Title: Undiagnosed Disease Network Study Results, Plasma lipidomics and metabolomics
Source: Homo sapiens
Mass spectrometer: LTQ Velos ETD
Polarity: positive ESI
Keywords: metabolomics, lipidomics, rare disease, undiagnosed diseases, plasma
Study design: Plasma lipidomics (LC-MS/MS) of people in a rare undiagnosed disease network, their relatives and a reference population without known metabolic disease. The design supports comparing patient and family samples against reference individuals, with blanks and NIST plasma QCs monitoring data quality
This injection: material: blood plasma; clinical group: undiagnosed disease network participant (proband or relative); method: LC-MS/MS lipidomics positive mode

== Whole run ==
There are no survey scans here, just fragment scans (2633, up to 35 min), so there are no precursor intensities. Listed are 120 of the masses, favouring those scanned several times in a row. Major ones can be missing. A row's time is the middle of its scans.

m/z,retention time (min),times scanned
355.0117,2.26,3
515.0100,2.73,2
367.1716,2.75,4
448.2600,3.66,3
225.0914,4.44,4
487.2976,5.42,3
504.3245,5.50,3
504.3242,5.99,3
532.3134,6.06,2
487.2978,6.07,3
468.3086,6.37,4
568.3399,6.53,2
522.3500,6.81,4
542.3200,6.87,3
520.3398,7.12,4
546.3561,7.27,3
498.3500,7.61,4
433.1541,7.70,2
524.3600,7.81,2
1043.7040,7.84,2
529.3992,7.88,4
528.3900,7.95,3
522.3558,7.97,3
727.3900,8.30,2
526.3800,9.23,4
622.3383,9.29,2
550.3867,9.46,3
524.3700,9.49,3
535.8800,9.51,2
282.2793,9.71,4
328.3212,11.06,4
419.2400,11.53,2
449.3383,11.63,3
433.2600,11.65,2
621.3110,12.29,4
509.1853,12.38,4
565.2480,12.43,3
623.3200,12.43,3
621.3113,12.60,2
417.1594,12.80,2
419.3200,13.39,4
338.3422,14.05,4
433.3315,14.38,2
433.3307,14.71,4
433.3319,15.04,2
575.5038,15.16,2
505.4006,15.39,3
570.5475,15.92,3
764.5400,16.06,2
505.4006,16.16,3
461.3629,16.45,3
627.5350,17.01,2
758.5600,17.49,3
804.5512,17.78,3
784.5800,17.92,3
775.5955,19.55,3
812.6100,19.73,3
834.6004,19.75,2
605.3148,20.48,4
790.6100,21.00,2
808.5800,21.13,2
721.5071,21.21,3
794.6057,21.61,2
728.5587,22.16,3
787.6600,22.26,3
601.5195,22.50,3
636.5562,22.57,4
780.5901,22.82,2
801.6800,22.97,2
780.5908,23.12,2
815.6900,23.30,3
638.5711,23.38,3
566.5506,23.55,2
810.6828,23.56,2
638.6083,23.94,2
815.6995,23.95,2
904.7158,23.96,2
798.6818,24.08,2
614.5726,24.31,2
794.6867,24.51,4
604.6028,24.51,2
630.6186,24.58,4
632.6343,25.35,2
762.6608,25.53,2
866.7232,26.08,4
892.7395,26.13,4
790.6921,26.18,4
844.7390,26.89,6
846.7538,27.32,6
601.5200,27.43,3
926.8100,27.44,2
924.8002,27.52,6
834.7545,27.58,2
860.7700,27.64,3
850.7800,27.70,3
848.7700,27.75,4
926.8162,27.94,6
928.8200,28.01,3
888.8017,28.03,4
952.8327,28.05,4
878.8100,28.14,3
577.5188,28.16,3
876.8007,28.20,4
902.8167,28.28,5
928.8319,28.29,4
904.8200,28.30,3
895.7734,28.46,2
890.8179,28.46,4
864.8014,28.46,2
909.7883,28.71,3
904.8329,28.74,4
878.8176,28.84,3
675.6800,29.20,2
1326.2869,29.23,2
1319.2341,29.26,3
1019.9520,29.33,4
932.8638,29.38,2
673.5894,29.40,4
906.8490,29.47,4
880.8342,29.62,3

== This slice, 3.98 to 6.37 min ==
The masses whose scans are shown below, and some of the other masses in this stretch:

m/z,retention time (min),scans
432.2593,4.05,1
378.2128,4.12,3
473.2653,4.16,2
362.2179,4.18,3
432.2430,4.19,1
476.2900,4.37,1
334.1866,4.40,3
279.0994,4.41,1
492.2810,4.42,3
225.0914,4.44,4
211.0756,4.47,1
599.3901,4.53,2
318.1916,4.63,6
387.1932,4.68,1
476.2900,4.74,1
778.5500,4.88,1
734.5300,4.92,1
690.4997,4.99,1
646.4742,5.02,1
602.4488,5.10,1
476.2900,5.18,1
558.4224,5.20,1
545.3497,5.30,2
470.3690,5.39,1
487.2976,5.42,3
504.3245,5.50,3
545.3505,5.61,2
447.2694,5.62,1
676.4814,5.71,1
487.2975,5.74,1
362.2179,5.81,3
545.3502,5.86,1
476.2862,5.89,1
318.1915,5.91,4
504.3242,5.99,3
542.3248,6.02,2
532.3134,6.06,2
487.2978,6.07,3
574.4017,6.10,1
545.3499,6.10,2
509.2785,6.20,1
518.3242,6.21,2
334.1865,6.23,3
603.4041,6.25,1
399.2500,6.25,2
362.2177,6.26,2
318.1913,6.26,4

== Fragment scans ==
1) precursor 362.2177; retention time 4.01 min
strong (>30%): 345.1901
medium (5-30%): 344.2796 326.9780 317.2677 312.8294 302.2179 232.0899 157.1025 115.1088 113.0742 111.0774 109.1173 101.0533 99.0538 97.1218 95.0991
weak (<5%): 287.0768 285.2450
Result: C17H32NO7+; most likely C17H28O7 as [M+NH4]+. No structure assigned. This scan alone may not settle the call.
Peak assignments:
  345.1901 C17H29O7+

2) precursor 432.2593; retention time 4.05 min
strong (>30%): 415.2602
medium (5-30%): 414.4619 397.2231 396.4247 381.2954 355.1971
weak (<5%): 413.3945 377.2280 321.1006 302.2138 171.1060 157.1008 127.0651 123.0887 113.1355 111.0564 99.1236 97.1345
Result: Ion formula probably C21H38NO8+. This scan alone may not settle the call.

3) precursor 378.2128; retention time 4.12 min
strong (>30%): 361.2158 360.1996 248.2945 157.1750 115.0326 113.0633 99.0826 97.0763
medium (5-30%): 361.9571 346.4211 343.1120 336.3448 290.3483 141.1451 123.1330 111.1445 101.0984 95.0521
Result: Ion formula probably C17H32NO8+. This scan alone may not settle the call. Some main peaks are unassigned, so the spectrum may be mixed.

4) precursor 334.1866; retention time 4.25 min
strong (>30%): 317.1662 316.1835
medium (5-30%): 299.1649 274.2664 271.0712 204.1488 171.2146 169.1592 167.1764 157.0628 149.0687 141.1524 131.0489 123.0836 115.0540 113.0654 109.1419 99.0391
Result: Composition C15H28NO7+; not identified further. This scan alone may not settle the call. Some main peaks are unassigned, so the spectrum may be mixed.

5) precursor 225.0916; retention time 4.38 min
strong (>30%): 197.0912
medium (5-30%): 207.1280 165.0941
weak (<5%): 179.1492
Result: Composition C15H13O2+; not identified further. This scan alone may not settle the call. Some main peaks are unassigned, so the spectrum may be mixed.

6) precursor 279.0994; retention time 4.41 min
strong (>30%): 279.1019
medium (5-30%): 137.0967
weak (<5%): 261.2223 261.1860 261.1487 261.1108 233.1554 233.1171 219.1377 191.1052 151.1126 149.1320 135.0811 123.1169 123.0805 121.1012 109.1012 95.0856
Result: Small ions: 137.0967 C9H13O+, 135.0811 C9H11O+, 123.1169 C9H15+, 123.0805 C8H11O+, 121.1012 C9H13+, 109.1012 C8H13+, 95.0856 C7H11+. No confident formula. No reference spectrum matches.

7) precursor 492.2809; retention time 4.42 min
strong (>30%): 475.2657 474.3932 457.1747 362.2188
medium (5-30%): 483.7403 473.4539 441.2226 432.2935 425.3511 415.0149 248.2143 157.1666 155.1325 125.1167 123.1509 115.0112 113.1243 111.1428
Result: Composition C23H42NO10+; not identified further. This scan alone may not settle the call.

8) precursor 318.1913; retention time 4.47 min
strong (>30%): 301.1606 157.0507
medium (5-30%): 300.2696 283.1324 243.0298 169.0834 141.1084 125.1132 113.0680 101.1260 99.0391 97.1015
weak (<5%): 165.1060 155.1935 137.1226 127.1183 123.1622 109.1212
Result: Composition C15H28NO6+; not identified further. This scan alone may not settle the call.

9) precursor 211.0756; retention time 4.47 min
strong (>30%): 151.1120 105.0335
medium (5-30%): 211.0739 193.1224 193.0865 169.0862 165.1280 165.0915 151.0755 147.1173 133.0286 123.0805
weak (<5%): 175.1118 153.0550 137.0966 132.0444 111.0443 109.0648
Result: C14H11O2+; most likely C14H10O2 as [M+H]+. No structure assigned.
Peak assignments:
  105.0335 C7H5O+
  133.0286 C8H5O2+
  211.0739 precursor
Ranked candidates for C14H10O2 [M+H]+:
  36% Benzil, O=C(C(=O)c1ccccc1)c1ccccc1
  6% 9,10-Dihydroxyanthracene, Oc1c2ccccc2c(O)c2ccccc12
  58% not listed

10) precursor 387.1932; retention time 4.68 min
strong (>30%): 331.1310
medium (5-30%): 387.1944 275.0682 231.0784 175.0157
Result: Ion formula probably C22H23N6O+. Possibly formed in the source.
Peak assignments:
  331.1310 C18H15N6O+
  387.1944 precursor

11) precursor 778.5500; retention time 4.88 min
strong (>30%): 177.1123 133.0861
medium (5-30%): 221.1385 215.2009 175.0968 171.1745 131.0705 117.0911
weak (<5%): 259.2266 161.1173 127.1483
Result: Small ions: 171.1745 C11H23O+, 133.0861 C6H13O3+, 131.0705 C6H11O3+, 117.0911 C6H13O2+. Commonly read as 133.0861 (polyethylene glycol unit), though other structures fit. No confident formula. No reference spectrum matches.

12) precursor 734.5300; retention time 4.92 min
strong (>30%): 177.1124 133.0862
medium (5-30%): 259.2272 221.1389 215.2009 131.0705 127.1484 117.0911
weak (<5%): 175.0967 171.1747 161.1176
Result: Small ions: 133.0862 C6H13O3+, 131.0705 C6H11O3+, 127.1484 C9H19+, 117.0911 C6H13O2+. Commonly read as 133.0862 (polyethylene glycol unit), though other structures fit. Formula candidates: C39H77NO9P+, score 0.30; C41H72N3O8+, score 0.16. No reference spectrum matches.

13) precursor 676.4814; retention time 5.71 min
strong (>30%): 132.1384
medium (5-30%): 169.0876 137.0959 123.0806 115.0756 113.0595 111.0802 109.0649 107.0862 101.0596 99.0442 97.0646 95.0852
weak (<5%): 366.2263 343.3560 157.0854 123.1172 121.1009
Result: Small ions: 132.1384 C7H18NO+, 123.0806 C8H11O+, 115.0756 C6H11O2+, 113.0595 C6H9O2+, 109.0649 C7H9O+, 107.0862 C8H11+, 101.0596 C5H9O2+, 99.0442 C5H7O2+, 95.0852 C7H11+. Formula candidates: C36H70NO8S+, score 0.24. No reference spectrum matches.

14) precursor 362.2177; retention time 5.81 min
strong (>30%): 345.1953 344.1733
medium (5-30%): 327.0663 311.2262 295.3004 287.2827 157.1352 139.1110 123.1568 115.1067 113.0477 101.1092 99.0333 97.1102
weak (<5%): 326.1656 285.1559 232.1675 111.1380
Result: Composition C17H32NO7+; not identified further. This scan alone may not settle the call.

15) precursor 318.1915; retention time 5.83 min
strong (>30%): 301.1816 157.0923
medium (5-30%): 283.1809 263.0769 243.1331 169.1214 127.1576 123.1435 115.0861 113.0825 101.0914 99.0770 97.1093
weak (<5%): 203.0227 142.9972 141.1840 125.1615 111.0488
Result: Composition C15H28NO6+; not identified further. This scan alone may not settle the call. Some main peaks are unassigned, so the spectrum may be mixed.

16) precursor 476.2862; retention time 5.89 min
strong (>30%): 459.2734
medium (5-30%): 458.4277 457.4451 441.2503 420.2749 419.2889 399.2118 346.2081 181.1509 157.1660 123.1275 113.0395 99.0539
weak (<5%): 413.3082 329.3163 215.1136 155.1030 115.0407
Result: Ion formula probably C23H42NO9+. This scan alone may not settle the call.

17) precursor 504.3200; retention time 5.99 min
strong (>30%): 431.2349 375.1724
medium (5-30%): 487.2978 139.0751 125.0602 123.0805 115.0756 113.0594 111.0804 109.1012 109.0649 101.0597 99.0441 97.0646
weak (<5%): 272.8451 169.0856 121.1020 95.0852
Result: Small ions: 125.0602 C7H9O2+, 123.0805 C8H11O+, 115.0756 C6H11O2+, 111.0804 C7H11O+, 109.1012 C8H13+, 109.0649 C7H9O+, 101.0597 C5H9O2+, 99.0441 C5H7O2+. No confident formula. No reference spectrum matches.

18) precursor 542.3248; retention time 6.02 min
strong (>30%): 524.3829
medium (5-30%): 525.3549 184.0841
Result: Ion formula probably C28H49NO7P+. This scan alone may not settle the call. Some main peaks are unassigned, so the spectrum may be mixed.

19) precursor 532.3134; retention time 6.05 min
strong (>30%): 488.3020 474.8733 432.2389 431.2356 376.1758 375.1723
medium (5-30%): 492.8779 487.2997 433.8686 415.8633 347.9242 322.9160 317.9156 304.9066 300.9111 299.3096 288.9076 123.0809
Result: Small ions: 123.0809 C8H11O+. No confident formula. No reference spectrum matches.

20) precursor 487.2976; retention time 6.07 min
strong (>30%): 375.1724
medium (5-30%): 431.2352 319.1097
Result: Tentatively CC(C)(C)c1cc2c(c(C(C)(C)C)c1)OP(=O)(O)Oc1c(cc(C(C)(C)C)cc1C(C)(C)C)C2 (C29H43O4P, [M+H]+). Likely class: Organic phosphoric acids and derivatives.
Peak assignments:
  319.1097 C17H20O4P+
  375.1724 C21H28O4P+
  431.2352 C25H36O4P+
Ranked candidates for C29H43O4P [M+H]+:
  54% CC(C)(C)c1cc2c(c(C(C)(C)C)c1)OP(=O)(O)Oc1c(cc(C(C)(C)C)cc1C(C)(C)C)C2
  4% CC(C)(C)c1ccc2c(C(C)(C)C)c1Cc1c(C(C)(C)C)ccc(c1C(C)(C)C)OP(=O)(O)O2
  4% COP1(=O)Oc2c(cc(C(C)(C)C)cc2C(C)(C)C)-c2cc(C(C)(C)C)cc(C(C)(C)C)c2O1
  4% CC(C)(C)c1cc2c(c(C(C)(C)C)c1)Cc1c(cc(C(C)(C)C)cc1C(C)(C)C)OP(=O)(O)O2
  34% not listed

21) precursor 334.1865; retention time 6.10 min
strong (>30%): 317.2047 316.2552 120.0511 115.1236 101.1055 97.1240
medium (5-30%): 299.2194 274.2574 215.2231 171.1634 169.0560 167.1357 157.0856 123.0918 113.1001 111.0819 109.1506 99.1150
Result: Composition C15H28NO7+; not identified further. This scan alone may not settle the call. Some main peaks are unassigned, so the spectrum may be mixed.

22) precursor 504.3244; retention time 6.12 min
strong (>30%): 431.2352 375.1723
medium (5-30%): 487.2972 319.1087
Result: Ion formula probably C29H47NO4P+.
Peak assignments:
  319.1087 C17H20O4P+
  375.1723 C21H28O4P+
  431.2352 C25H36O4P+
  487.2972 C29H44O4P+
Ranked candidates for C29H43O4P [M+NH4]+:
  47% CC(C)(C)c1cc2c(c(C(C)(C)C)c1)OP(=O)(O)Oc1c(cc(C(C)(C)C)cc1C(C)(C)C)C2
  53% not listed

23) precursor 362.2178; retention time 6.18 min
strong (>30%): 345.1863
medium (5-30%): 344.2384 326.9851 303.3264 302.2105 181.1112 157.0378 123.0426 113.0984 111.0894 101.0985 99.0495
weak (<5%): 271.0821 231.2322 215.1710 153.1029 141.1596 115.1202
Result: Composition C17H32NO7+; not identified further. This scan alone may not settle the call.

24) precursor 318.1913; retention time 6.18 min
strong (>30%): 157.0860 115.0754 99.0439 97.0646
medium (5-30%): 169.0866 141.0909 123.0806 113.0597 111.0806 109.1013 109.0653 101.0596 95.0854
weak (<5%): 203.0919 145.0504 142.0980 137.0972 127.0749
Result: C15H28NO6+; most likely C15H24O6 as [M+NH4]+. No structure assigned.
Peak assignments:
  95.0854 C7H11+
  97.0646 C6H9O+
  99.0439 C5H7O2+
  101.0596 C5H9O2+
  109.0653 C7H9O+
  109.1013 C8H13+
  111.0806 C7H11O+
  113.0597 C6H9O2+
  115.0754 C6H11O2+
  123.0806 C8H11O+
  127.0749 C7H11O2+
  137.0972 C9H13O+
  141.0909 C8H13O2+
  145.0504 C6H9O4+
  157.0860 C8H13O3+
  169.0866 C9H13O3+
Ranked candidates for C15H24O6 [M+NH4]+:
  11% CC=COC1C(C2COC(C)(C)O2)OC2OC(C)(C)OC21
  89% not listed

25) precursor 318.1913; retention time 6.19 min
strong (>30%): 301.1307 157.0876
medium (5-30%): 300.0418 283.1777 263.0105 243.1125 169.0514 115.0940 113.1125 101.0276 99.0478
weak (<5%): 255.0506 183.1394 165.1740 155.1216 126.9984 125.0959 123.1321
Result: Composition C15H28NO6+; not identified further. This scan alone may not settle the call. Some main peaks are unassigned, so the spectrum may be mixed.

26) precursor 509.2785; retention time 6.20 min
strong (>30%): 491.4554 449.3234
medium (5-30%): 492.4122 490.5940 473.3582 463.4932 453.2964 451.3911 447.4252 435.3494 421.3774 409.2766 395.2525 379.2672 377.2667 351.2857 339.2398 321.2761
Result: Composition C29H43NaO4P+; not identified further. Another ion of the same compound would help confirm this.

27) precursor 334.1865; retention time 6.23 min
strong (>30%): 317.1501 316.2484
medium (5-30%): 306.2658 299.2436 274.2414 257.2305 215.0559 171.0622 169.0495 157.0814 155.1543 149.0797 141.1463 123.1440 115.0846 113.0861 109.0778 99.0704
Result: Ion formula probably C15H28NO7+. This scan alone may not settle the call.

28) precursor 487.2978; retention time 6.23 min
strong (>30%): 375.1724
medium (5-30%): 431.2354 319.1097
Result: Tentatively CC(C)(C)c1cc2c(c(C(C)(C)C)c1)OP(=O)(O)Oc1c(cc(C(C)(C)C)cc1C(C)(C)C)C2 (C29H43O4P, [M+H]+). Likely class: Organic phosphoric acids and derivatives.
Peak assignments:
  319.1097 C17H20O4P+
  375.1724 C21H28O4P+
  431.2354 C25H36O4P+
Ranked candidates for C29H43O4P [M+H]+:
  53% CC(C)(C)c1cc2c(c(C(C)(C)C)c1)OP(=O)(O)Oc1c(cc(C(C)(C)C)cc1C(C)(C)C)C2
  4% CC(C)(C)c1ccc2c(C(C)(C)C)c1Cc1c(C(C)(C)C)ccc(c1C(C)(C)C)OP(=O)(O)O2
  4% COP1(=O)Oc2c(cc(C(C)(C)C)cc2C(C)(C)C)-c2cc(C(C)(C)C)cc(C(C)(C)C)c2O1
  4% CC(C)(C)c1cc2c(c(C(C)(C)C)c1)Cc1c(cc(C(C)(C)C)cc1C(C)(C)C)OP(=O)(O)O2
  35% not listed

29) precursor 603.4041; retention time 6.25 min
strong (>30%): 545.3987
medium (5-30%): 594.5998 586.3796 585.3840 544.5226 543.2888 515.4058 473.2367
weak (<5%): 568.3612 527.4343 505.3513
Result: Losses from the precursor: NH3 to 586.3796. Formula candidates: C31H59N2O7S+, score 0.14. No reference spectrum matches.

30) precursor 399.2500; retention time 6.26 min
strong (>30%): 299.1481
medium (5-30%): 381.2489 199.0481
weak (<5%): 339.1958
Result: Composition C18H40O7P+; not identified further. This scan alone may not settle the call. Some main peaks are unassigned, so the spectrum may be mixed.

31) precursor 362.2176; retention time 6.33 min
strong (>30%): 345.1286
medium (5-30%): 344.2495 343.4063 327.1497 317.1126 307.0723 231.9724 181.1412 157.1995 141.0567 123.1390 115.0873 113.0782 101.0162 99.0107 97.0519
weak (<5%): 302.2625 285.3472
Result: Composition C17H32NO7+; not identified further. This scan alone may not settle the call.

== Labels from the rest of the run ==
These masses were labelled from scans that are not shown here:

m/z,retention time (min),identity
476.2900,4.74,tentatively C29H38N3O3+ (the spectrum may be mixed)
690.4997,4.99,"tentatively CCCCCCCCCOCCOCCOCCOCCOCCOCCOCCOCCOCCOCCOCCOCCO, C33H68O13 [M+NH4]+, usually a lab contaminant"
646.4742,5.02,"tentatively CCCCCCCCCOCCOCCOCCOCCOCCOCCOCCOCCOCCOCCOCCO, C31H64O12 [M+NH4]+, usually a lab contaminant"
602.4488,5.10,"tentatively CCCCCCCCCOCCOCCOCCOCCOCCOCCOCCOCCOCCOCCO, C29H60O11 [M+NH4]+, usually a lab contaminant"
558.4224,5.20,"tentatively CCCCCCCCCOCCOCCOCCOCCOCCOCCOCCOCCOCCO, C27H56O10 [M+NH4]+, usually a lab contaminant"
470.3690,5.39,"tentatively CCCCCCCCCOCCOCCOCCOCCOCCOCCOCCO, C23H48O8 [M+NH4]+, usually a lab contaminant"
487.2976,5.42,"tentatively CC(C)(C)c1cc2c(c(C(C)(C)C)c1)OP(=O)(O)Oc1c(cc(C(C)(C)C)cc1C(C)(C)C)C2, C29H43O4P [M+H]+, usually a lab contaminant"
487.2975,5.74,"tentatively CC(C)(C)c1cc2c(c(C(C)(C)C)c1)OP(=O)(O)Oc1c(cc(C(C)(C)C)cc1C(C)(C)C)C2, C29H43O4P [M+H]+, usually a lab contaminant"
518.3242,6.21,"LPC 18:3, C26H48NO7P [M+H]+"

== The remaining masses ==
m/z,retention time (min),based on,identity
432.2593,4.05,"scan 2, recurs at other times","tentatively C21H38NO8+ (perhaps background, or a peak's tail)"
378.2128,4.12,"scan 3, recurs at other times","tentatively C17H32NO8+ (the spectrum may be mixed) (perhaps background, or a peak's tail)"
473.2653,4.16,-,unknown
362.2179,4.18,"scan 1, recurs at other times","probably C17H28O7 [M+NH4]+ (perhaps background, or a peak's tail)"
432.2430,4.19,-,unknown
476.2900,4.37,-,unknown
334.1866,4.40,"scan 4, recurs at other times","probably C15H28NO7+ (the spectrum may be mixed) (perhaps background, or a peak's tail)"
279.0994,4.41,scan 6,unknown
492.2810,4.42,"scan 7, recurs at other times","probably C23H42NO10+ (perhaps background, or a peak's tail)"
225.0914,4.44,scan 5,probably C15H13O2+ (the spectrum may be mixed)
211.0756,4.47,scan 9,probably C14H10O2 [M+H]+
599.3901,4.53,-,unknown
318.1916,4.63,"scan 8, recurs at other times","probably C15H28NO6+ (perhaps background, or a peak's tail)"
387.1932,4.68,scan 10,tentatively C22H23N6O+
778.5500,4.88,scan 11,unknown
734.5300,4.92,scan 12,unknown
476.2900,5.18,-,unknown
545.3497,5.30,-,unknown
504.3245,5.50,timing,"probably [M+NH4]+ of the molecule that gives 487.2976 (C29H43O4P), usually a lab contaminant"
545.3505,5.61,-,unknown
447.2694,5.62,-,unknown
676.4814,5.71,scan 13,unknown
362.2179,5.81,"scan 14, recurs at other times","probably C17H32NO7+ (perhaps background, or a peak's tail)"
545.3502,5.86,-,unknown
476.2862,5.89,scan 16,tentatively C23H42NO9+
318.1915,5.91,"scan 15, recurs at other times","probably C15H28NO6+ (the spectrum may be mixed) (perhaps background, or a peak's tail)"
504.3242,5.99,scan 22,tentatively C29H47NO4P+
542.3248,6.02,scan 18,tentatively C28H49NO7P+ (the spectrum may be mixed)
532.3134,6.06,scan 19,unknown
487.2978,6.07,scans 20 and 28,"tentatively CC(C)(C)c1cc2c(c(C(C)(C)C)c1)OP(=O)(O)Oc1c(cc(C(C)(C)C)cc1C(C)(C)C)C2, C29H43O4P [M+H]+, usually a lab contaminant"
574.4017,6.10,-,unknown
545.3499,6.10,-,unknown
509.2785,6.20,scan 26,probably C29H43NaO4P+
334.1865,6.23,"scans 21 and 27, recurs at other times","probably C15H28NO7+ (the spectrum may be mixed) (perhaps background, or a peak's tail)"
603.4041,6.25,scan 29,unknown
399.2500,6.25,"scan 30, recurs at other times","probably C18H40O7P+ (the spectrum may be mixed) (perhaps background, or a peak's tail)"
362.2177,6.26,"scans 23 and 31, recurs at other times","probably C17H32NO7+ (perhaps background, or a peak's tail)"
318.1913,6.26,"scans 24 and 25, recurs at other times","probably C15H24O6 [M+NH4]+ (perhaps background, or a peak's tail)"

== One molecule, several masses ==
- At 5.42 min, 2 masses probably come from one molecule, tentatively CC(C)(C)c1cc2c(c(C(C)(C)C)c1)OP(=O)(O)Oc1c(cc(C(C)(C)C)cc1C(C)(C)C)C2 (C29H43O4P), usually a lab contaminant: 487.2976 [M+H]+ and 504.3245 [M+NH4]+.